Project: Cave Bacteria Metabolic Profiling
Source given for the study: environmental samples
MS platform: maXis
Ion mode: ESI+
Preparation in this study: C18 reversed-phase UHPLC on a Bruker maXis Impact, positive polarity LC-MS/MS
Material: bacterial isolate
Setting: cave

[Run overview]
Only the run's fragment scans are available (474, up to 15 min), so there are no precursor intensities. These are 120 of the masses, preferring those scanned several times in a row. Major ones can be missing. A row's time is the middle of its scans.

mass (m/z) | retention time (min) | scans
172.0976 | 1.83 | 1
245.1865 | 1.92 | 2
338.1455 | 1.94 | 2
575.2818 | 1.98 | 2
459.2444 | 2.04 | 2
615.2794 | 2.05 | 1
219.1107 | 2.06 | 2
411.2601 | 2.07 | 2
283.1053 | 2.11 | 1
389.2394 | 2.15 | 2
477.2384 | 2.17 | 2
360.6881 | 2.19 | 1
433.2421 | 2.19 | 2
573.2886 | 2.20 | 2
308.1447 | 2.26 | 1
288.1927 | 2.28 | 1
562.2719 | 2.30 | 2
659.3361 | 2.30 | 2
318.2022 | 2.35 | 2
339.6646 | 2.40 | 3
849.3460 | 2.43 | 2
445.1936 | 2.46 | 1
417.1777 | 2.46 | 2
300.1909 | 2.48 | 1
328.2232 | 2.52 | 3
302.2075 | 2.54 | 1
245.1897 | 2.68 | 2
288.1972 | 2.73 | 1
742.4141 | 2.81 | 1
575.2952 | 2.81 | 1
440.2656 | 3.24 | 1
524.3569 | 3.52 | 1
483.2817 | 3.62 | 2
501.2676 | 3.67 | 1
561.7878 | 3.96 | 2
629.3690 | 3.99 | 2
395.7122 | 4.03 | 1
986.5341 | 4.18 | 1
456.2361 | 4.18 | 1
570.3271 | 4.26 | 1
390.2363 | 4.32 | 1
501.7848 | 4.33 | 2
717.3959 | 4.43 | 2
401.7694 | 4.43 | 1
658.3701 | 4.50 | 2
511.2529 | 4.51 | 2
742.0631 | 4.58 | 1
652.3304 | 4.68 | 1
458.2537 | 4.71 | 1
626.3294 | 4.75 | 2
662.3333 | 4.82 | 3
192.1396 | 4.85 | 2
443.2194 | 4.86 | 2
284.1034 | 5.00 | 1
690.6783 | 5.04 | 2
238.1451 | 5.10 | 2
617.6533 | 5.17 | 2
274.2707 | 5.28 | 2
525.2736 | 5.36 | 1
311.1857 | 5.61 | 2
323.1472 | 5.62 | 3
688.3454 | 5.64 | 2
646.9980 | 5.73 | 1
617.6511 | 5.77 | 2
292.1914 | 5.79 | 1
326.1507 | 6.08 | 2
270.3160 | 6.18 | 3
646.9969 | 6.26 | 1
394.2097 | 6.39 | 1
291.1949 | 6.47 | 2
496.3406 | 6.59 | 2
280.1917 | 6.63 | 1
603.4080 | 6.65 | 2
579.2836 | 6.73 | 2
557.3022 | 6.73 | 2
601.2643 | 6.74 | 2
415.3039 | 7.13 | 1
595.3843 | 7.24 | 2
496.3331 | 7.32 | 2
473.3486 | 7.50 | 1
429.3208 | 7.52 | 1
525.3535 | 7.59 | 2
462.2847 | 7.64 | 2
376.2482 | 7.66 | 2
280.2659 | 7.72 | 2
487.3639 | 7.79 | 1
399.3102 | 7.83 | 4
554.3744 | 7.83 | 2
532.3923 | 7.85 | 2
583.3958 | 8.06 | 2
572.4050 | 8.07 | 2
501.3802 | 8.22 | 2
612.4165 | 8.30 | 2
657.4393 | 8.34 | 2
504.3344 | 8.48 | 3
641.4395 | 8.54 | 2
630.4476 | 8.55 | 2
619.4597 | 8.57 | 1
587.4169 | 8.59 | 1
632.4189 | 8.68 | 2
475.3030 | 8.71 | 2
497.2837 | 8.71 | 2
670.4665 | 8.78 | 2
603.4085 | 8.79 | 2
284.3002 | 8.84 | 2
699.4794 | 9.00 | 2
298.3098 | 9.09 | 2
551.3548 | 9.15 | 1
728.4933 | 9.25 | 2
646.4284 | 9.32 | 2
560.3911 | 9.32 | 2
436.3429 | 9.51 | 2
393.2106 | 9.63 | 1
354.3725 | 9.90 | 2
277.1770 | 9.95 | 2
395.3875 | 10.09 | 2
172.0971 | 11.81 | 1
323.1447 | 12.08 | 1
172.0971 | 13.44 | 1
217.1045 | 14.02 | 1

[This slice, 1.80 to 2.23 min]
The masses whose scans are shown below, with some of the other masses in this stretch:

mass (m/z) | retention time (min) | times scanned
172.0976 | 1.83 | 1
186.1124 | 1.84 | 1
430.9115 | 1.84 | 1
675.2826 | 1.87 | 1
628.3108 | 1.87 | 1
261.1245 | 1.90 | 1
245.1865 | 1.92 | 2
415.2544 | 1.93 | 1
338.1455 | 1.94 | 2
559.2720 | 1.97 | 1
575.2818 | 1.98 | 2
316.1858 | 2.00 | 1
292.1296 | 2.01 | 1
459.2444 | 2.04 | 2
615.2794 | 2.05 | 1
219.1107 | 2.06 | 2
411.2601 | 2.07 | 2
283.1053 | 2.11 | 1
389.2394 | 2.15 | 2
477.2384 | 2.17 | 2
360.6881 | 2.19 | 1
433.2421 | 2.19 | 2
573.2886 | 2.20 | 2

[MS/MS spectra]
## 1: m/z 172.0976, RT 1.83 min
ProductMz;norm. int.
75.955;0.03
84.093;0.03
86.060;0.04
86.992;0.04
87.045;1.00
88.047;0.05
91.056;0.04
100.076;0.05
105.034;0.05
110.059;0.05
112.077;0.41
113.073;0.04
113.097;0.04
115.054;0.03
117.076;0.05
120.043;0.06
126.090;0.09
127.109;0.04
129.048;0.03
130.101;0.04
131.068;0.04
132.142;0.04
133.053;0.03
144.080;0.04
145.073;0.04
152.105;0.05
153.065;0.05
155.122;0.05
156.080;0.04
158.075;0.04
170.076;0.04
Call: Best ion formula, uncertain: C8H14NO3+. (p = 0.67).
Fragment ions:
  m/z 126.090 C7H12NO+ loss of CH2O2
  m/z 120.043 C7H6NO+
  m/z 113.097 C7H13O+ loss of CHNO2
  m/z 112.077 C6H10NO+ loss of C2H4O2
  m/z 110.059 C6H8NO+ loss of C2H6O2
  m/z 105.034 C7H5O+
  m/z 100.076 C5H10NO+ loss of C3H4O2
  m/z 91.056 C7H7+
  m/z 87.045 C4H7O2+ loss of C4H7NO
  m/z 86.060 C4H8NO+ loss of C4H6O2

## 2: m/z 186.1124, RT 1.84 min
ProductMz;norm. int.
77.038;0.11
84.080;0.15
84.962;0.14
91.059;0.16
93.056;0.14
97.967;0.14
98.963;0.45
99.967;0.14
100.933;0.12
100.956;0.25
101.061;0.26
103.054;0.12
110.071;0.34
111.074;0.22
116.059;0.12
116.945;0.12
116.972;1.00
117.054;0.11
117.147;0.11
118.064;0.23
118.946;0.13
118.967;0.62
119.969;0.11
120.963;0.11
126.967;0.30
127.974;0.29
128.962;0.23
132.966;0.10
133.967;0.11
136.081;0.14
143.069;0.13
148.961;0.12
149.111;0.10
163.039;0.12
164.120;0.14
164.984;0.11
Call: Best ion formula, uncertain: C9H16NO3+. Some main peaks are unassigned, so the spectrum may be mixed.

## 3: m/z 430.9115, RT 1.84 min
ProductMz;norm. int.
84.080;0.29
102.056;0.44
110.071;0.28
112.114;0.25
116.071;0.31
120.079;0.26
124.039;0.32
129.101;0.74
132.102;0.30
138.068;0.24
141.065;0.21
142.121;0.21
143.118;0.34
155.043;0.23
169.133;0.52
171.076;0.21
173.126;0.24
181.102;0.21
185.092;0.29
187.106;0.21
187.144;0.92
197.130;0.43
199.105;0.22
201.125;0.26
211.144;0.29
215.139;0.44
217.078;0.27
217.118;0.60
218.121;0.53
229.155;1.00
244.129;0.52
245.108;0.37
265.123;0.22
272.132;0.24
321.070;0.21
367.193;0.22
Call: Low-mass fragments fit 116.071 C5H10NO2+, 112.114 C7H14N+, 102.056 C4H8NO2+, 84.080 C5H10N+. Commonly read as 84.080 (lysine or pipecolate immonium), though other structures fit. No confident formula. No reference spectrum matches.

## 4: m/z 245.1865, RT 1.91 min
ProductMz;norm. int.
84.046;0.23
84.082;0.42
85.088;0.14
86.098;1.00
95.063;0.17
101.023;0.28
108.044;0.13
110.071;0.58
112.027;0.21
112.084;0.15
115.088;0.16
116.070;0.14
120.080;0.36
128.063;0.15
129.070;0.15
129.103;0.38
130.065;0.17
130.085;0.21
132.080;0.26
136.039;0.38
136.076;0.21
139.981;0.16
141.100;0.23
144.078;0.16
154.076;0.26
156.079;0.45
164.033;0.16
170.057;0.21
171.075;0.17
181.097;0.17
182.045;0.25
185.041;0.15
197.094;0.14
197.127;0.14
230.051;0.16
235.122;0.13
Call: Low-mass fragments fit 116.070 C5H10NO2+, 115.088 C5H11N2O+, 86.098 C5H12N+, 84.082 C5H10N+, 84.046 C4H6NO+. Commonly read as 86.098 (leucine or isoleucine immonium), 84.082 (lysine or pipecolate immonium), 84.046 (glutamate or glutamine fragment), though other structures fit. Formula candidates: C12H25N2O3+ 0.24. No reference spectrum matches.

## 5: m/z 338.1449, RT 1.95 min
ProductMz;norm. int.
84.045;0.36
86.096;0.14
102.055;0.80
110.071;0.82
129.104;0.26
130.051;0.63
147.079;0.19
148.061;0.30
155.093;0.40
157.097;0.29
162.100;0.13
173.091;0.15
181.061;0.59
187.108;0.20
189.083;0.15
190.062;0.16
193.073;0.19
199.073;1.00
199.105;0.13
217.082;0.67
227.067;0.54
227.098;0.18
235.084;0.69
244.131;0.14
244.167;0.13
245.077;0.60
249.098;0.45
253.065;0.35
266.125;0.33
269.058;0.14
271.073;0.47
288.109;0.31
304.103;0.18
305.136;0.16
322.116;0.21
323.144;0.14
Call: Low-mass fragments fit 129.104 C6H13N2O+, 102.055 C4H8NO2+, 86.096 C5H12N+. Formula candidates: C14H20N5O5+ 0.12. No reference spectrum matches.

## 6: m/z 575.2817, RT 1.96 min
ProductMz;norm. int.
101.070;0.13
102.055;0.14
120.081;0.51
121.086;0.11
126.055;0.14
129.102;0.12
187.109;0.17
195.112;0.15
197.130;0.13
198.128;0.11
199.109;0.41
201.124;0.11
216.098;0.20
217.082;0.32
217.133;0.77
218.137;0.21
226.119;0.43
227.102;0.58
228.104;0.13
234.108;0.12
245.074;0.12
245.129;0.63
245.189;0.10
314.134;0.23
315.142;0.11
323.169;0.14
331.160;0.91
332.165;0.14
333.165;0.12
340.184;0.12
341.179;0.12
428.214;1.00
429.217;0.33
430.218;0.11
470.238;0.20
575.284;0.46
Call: [M+H]+ of C27H38N6O8; probably NC(=O)CCC(NC(=O)C1CCCN1C(=O)C1CCCN1C(=O)C(N)Cc1ccccc1)C(=O)NC(CO)C(=O)O or a near isomer. (p = 0.74). Class: Polypeptides.
Fragment ions:
  m/z 575.284 C27H39N6O8+ precursor
  m/z 470.238 C24H32N5O5+ loss of C3H7NO3
  m/z 245.189 C17H25O+
  m/z 245.129 C14H17N2O2+
  m/z 234.108 C8H16N3O5+
  m/z 226.119 C10H16N3O3+
  m/z 217.133 C13H17N2O+
  m/z 216.098 C8H14N3O4+
  m/z 201.124 C9H17N2O3+
  m/z 199.109 C9H15N2O3+
  m/z 198.128 C14H16N+
  m/z 197.130 C10H17N2O2+
  m/z 195.112 C10H15N2O2+
  m/z 187.109 C8H15N2O3+
  m/z 129.102 C6H13N2O+
  m/z 126.055 C6H8NO2+
  m/z 120.081 C8H10N+
  m/z 102.055 C4H8NO2+
  m/z 101.070 C4H9N2O+

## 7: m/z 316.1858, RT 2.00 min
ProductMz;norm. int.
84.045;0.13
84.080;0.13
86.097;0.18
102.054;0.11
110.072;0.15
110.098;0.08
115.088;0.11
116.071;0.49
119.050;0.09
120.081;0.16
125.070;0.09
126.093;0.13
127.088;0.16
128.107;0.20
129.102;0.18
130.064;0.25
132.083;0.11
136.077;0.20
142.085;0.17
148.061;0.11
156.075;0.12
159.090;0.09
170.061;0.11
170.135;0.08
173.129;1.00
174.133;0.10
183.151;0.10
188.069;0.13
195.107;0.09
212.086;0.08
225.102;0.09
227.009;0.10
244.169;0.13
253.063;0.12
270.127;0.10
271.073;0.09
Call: Ion C14H26N3O5+, likely [M+H]+ of C14H25N3O5; structure open. A better scan would help confirm this. (p = 0.83).
Fragment ions:
  m/z 188.069 C11H10NO2+
  m/z 183.151 C10H19N2O+ loss of C4H7NO4
  m/z 173.129 C8H17N2O2+ loss of C6H9NO3
  m/z 170.061 C11H8NO+
  m/z 159.090 C10H11N2+
  m/z 156.075 C6H10N3O2+ loss of C8H16O3
  m/z 148.061 C5H10NO4+ loss of C9H16N2O
  m/z 142.085 C7H12NO2+ loss of C7H14N2O3
  m/z 136.077 C8H10NO+ loss of C6H16N2O4
  m/z 130.064 C9H8N+
  m/z 129.102 C6H13N2O+ loss of C8H13NO4
  m/z 128.107 C7H14NO+ loss of C7H12N2O4
  m/z 127.088 C6H11N2O+ loss of C8H15NO4
  m/z 126.093 C7H12NO+ loss of C7H14N2O4
  m/z 125.070 C6H9N2O+ loss of C8H17NO4
  m/z 120.081 C8H10N+ loss of C6H16N2O5
  m/z 119.050 C8H7O+
  m/z 116.071 C5H10NO2+
  m/z 115.088 C5H11N2O+
  m/z 110.098 C7H12N+
  m/z 110.072 C5H8N3+
  m/z 102.054 C4H8NO2+
  m/z 86.097 C5H12N+
  m/z 84.080 C5H10N+
  m/z 84.045 C4H6NO+

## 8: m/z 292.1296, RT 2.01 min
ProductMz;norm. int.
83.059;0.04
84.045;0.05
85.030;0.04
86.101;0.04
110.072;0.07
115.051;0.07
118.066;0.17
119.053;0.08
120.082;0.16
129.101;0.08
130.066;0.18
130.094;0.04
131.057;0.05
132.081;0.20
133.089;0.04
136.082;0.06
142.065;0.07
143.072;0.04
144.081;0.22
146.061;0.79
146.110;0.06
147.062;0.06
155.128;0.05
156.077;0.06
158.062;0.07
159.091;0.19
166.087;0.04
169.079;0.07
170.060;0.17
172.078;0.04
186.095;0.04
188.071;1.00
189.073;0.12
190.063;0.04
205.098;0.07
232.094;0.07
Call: Tentatively NC(CO)C(=O)NC(Cc1c[nH]c2ccccc12)C(=O)O or a related isomer (C14H17N3O4, [M+H]+). (p = 0.65).
Fragment ions:
  m/z 205.098 C11H13N2O2+ loss of C3H5NO2
  m/z 188.071 C11H10NO2+ loss of C3H8N2O2
  m/z 170.060 C11H8NO+ loss of C3H10N2O3
  m/z 166.087 C9H12NO2+ loss of C5H6N2O2
  m/z 159.091 C10H11N2+ loss of C4H7NO4
  m/z 156.077 C6H10N3O2+ loss of C8H8O2
  m/z 146.061 C9H8NO+ loss of C5H10N2O3
  m/z 144.081 C10H10N+ loss of C4H8N2O4
  m/z 142.065 C10H8N+ loss of C4H10N2O4
  m/z 132.081 C9H10N+ loss of C5H8N2O4
  m/z 130.066 C9H8N+ loss of C5H10N2O4
  m/z 129.101 C6H13N2O+ loss of C8H5NO3
  m/z 120.082 C8H10N+ loss of C6H8N2O4
  m/z 118.066 C8H8N+ loss of C6H10N2O4
  m/z 115.051 C4H7N2O2+ loss of C10H11NO2
  m/z 110.072 C5H8N3+ loss of C9H10O4
  m/z 84.045 C4H6NO+

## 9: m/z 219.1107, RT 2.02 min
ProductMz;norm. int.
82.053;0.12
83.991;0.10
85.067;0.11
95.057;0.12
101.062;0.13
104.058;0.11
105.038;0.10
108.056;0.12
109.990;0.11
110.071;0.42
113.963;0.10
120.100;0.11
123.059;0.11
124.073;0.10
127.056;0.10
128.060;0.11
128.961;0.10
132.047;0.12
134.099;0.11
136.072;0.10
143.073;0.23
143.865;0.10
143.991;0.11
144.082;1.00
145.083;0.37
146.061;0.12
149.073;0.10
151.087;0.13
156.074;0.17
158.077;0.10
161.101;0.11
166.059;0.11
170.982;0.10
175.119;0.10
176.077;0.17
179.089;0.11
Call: Best ion formula, uncertain: C12H15N2O2+. A better scan would help confirm this.

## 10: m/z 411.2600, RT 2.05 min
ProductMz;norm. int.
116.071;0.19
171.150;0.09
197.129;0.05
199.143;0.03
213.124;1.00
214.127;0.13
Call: [M+H]+ of C20H34N4O5; probably CC(C)C(N)C(=O)NC(C(=O)N1CCCC1C(=O)N1CCCC1C(=O)O)C(C)C or a near isomer. (p = 0.77). Class: Polypeptides.
Fragment ions:
  m/z 213.124 C10H17N2O3+ loss of C10H18N2O2
  m/z 197.129 C10H17N2O2+
  m/z 171.150 C9H19N2O+
  m/z 116.071 C5H10NO2+

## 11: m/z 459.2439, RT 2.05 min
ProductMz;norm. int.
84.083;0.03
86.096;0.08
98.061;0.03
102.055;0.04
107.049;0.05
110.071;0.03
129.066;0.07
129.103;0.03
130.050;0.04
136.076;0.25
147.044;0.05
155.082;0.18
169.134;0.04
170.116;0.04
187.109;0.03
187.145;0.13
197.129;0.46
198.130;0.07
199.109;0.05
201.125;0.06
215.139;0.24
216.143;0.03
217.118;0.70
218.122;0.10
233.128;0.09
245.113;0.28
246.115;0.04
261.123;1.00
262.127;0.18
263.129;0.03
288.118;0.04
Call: Ion C20H35N4O8+, likely [M+H]+ of C20H34N4O8; structure open. (p = 0.90). Class: Polypeptides. A better scan would help confirm this.
Candidates for C20H34N4O8 [M+H]+, with the chance of each:
  CCC(C)C(NC(=O)C(N)CCC(=O)O)C(=O)N1CCCC1C(=O)NC(C(=O)O)C(C)O (in silico) (0.08)
  CC(C)CC(NC(=O)C(N)CCC(=O)O)C(=O)N1CCCC1C(=O)NC(C(=O)O)C(C)O (in silico) (0.05)
  none of these (0.87)
Fragment ions:
  m/z 288.118 C11H18N3O6+ loss of C9H17NO2
  m/z 245.113 C10H17N2O5+
  m/z 233.128 C13H17N2O2+
  m/z 217.118 C9H17N2O4+
  m/z 215.139 C10H19N2O3+
  m/z 201.125 C9H17N2O3+
  m/z 199.109 C9H15N2O3+
  m/z 197.129 C10H17N2O2+
  m/z 187.145 C9H19N2O2+
  m/z 155.082 C7H11N2O2+
  m/z 147.044 C9H7O2+
  m/z 136.076 C8H10NO+
  m/z 130.050 C5H8NO3+
  m/z 129.066 C5H9N2O2+
  m/z 107.049 C7H7O+
  m/z 102.055 C4H8NO2+
  m/z 86.096 C5H12N+

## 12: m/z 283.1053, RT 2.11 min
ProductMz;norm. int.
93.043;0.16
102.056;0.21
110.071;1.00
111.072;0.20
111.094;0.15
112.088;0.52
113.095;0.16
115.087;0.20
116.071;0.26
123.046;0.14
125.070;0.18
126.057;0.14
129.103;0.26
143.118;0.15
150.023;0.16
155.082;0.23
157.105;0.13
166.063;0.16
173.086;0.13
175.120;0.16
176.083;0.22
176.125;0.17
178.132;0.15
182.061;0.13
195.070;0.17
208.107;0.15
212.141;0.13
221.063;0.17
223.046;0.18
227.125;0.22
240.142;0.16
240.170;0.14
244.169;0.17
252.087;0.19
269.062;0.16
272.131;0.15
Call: [M+Na]+ of C14H16N2O3; probably cyclo(tyrosyl-prolyl), O=C1NC(Cc2ccc(O)cc2)C(=O)N2CCCC12 or a near isomer. (p = 0.81). Class: Carboxylic acids and derivatives. This ion alone may not settle the call.
Fragment ions:
  m/z 223.046 C11H8N2NaO2+ loss of C3H8O
  m/z 182.061 C12H8NO+
  m/z 166.063 C10H9NNa+ loss of C4H7NO3
  m/z 129.103 C6H13N2O+ loss of C8H3NaO2
  m/z 126.057 C6H8NO2+ loss of C8H8NNaO
  m/z 123.046 C7H7O2+ loss of C7H9N2NaO
  m/z 116.071 C5H10NO2+ loss of C9H6NNaO
  m/z 115.087 C5H11N2O+ loss of C9H5NaO2
  m/z 113.095 C7H13O+ loss of C7H3N2NaO2
  m/z 111.094 C6H11N2+ loss of C8H5NaO3
  m/z 102.056 C4H8NO2+ loss of C10H8NNaO

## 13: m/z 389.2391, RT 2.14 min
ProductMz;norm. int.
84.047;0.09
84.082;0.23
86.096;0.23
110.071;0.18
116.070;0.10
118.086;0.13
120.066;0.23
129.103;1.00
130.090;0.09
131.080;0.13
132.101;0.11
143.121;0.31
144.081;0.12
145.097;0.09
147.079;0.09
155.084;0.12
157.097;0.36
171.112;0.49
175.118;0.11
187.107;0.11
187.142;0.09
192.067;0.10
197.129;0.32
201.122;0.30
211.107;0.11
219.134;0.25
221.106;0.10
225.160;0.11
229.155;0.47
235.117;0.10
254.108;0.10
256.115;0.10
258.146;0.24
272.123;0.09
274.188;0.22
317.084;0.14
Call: Ion C17H33N4O6+, likely [M+H]+ of C17H32N4O6; structure open. A better scan would help confirm this. (p = 0.83).
Fragment ions:
  m/z 272.123 C11H18N3O5+ loss of C6H15NO
  m/z 256.115 C12H18NO5+ loss of C5H15N3O
  m/z 235.117 C10H19O6+ loss of C7H14N4
  m/z 229.155 C11H21N2O3+ loss of C6H12N2O3
  m/z 225.160 C12H21N2O2+ loss of C5H12N2O4
  m/z 219.134 C9H19N2O4+ loss of C8H14N2O2
  m/z 211.107 C10H15N2O3+ loss of C7H18N2O3
  m/z 201.122 C9H17N2O3+ loss of C8H16N2O3
  m/z 197.129 C10H17N2O2+ loss of C7H16N2O4
  m/z 192.067 C10H10NO3+
  m/z 187.142 C9H19N2O2+
  m/z 187.107 C8H15N2O3+
  m/z 175.118 C6H15N4O2+
  m/z 171.112 C8H15N2O2+
  m/z 157.097 C7H13N2O2+
  m/z 155.084 C12H11+
  m/z 145.097 C6H13N2O2+
  m/z 144.081 C10H10N+
  m/z 132.101 C6H14NO2+
  m/z 131.080 C5H11N2O2+
  m/z 129.103 C6H13N2O+
  m/z 120.066 C4H10NO3+
  m/z 118.086 C5H12NO2+
  m/z 116.070 C5H10NO2+
  m/z 110.071 C5H8N3+
  m/z 86.096 C5H12N+
  m/z 84.082 C5H10N+

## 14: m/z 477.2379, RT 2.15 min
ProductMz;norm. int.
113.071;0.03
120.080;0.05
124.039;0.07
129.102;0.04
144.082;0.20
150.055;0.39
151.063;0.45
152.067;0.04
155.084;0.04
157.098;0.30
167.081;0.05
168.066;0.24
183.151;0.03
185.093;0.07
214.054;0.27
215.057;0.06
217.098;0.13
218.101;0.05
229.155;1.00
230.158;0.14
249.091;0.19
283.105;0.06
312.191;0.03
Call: Ion C20H37N4O7S+, likely [M+H]+ of C20H36N4O7S; structure open. (p = 0.89). Class: Polypeptides.
Candidates for C20H36N4O7S [M+H]+, with the chance of each:
  CCC(C)C(NC(=O)C1CCCN1C(=O)C(CCS(C)=O)NC(=O)C(N)C(C)O)C(=O)O (in silico) (0.08)
  CC(C)CC(NC(=O)C1CCCN1C(=O)C(CCS(C)=O)NC(=O)C(N)C(C)O)C(=O)O (in silico) (0.03)
  none of these (0.89)
Fragment ions:
  m/z 229.155 C11H21N2O3+
  m/z 214.054 C9H12NO3S+
  m/z 185.093 C8H13N2O3+
  m/z 168.066 C8H10NO3+
  m/z 167.081 C8H11N2O2+
  m/z 157.098 C7H13N2O2+
  m/z 150.055 C8H8NO2+
  m/z 144.082 C10H10N+
  m/z 124.039 C6H6NO2+
  m/z 120.080 C8H10N+

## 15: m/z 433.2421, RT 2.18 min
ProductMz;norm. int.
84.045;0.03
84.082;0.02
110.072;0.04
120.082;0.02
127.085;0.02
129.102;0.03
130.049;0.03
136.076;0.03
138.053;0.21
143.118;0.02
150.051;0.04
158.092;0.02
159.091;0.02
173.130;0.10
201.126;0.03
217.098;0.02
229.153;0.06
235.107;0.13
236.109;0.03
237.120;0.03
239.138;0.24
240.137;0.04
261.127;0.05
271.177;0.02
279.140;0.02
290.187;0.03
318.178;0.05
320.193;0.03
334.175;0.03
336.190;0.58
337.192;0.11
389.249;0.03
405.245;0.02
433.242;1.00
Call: Tentatively CC(C)C(N)C(=O)NC(C(=O)N1CCCC1C(=O)N1CCCC1C(=O)O)C(C)C or a related isomer (C20H34N4O5, [M+Na]+). (p = 0.52).
Candidates for C20H34N4O5 [M+Na]+, with the chance of each:
  CC(C)C(N)C(=O)NC(C(=O)N1CCCC1C(=O)N1CCCC1C(=O)O)C(C)C (0.23)
  none of these (0.77)
Fragment ions:
  m/z 433.242 C20H34N4NaO5+ precursor
  m/z 405.245 C19H34N4NaO4+ loss of CO
  m/z 389.249 C19H34N4NaO3+ loss of CO2
  m/z 320.193 C15H27N3NaO3+ loss of C5H7NO2
  m/z 143.118 C7H15N2O+
  m/z 138.053 C5H9NNaO2+
  m/z 136.076 C8H10NO+
  m/z 129.102 C6H13N2O+
  m/z 110.072 C5H8N3+
  m/z 84.045 C4H6NO+

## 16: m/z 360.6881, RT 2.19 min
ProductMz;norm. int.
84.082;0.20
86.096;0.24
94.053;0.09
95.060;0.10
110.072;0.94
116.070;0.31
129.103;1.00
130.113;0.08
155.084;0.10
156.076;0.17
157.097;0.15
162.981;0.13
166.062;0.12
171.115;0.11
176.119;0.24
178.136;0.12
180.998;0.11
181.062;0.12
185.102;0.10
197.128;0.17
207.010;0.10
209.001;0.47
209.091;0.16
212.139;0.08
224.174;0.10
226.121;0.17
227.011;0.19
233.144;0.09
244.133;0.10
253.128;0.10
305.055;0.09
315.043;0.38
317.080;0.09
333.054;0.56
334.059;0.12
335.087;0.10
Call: Low-mass fragments fit 116.070 C5H10NO2+, 86.096 C5H12N+, 84.082 C5H10N+. Commonly read as 86.096 (leucine or isoleucine immonium), 84.082 (lysine or pipecolate immonium), though other structures fit. No confident formula. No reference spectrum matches.

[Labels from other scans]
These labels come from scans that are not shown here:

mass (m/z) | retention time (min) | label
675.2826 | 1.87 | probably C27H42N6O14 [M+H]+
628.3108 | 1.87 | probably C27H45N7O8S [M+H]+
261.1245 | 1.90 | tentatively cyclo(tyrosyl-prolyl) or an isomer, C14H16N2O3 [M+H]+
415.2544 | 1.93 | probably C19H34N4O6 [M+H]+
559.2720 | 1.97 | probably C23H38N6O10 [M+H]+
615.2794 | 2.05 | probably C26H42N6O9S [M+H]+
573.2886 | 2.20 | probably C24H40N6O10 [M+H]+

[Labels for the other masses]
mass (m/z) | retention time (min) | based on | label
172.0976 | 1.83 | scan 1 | tentatively C8H14NO3+
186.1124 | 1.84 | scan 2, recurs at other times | tentatively C9H16NO3+ (the spectrum may be mixed) (perhaps background, or a peak's tail)
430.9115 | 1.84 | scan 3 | unassigned
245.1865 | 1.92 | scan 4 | unassigned
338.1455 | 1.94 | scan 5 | unassigned
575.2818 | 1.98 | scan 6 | likely NC(=O)CCC(NC(=O)C1CCCN1C(=O)C1CCCN1C(=O)C(N)Cc1ccccc1)C(=O)NC(CO)C(=O)O or an isomer, C27H38N6O8 [M+H]+
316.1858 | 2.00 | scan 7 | probably C14H25N3O5 [M+H]+
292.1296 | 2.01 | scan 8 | tentatively NC(CO)C(=O)NC(Cc1c[nH]c2ccccc12)C(=O)O or an isomer, C14H17N3O4 [M+H]+
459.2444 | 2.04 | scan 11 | probably C20H34N4O8 [M+H]+
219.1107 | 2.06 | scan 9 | tentatively C12H15N2O2+
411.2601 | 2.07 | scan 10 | likely CC(C)C(N)C(=O)NC(C(=O)N1CCCC1C(=O)N1CCCC1C(=O)O)C(C)C or an isomer, C20H34N4O5 [M+H]+
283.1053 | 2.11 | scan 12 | likely cyclo(tyrosyl-prolyl) or an isomer, C14H16N2O3 [M+Na]+
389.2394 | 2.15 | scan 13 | probably C17H32N4O6 [M+H]+
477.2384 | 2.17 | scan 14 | probably C20H36N4O7S [M+H]+
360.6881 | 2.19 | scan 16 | unassigned
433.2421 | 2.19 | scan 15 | tentatively CC(C)C(N)C(=O)NC(C(=O)N1CCCC1C(=O)N1CCCC1C(=O)O)C(C)C or an isomer, C20H34N4O5 [M+Na]+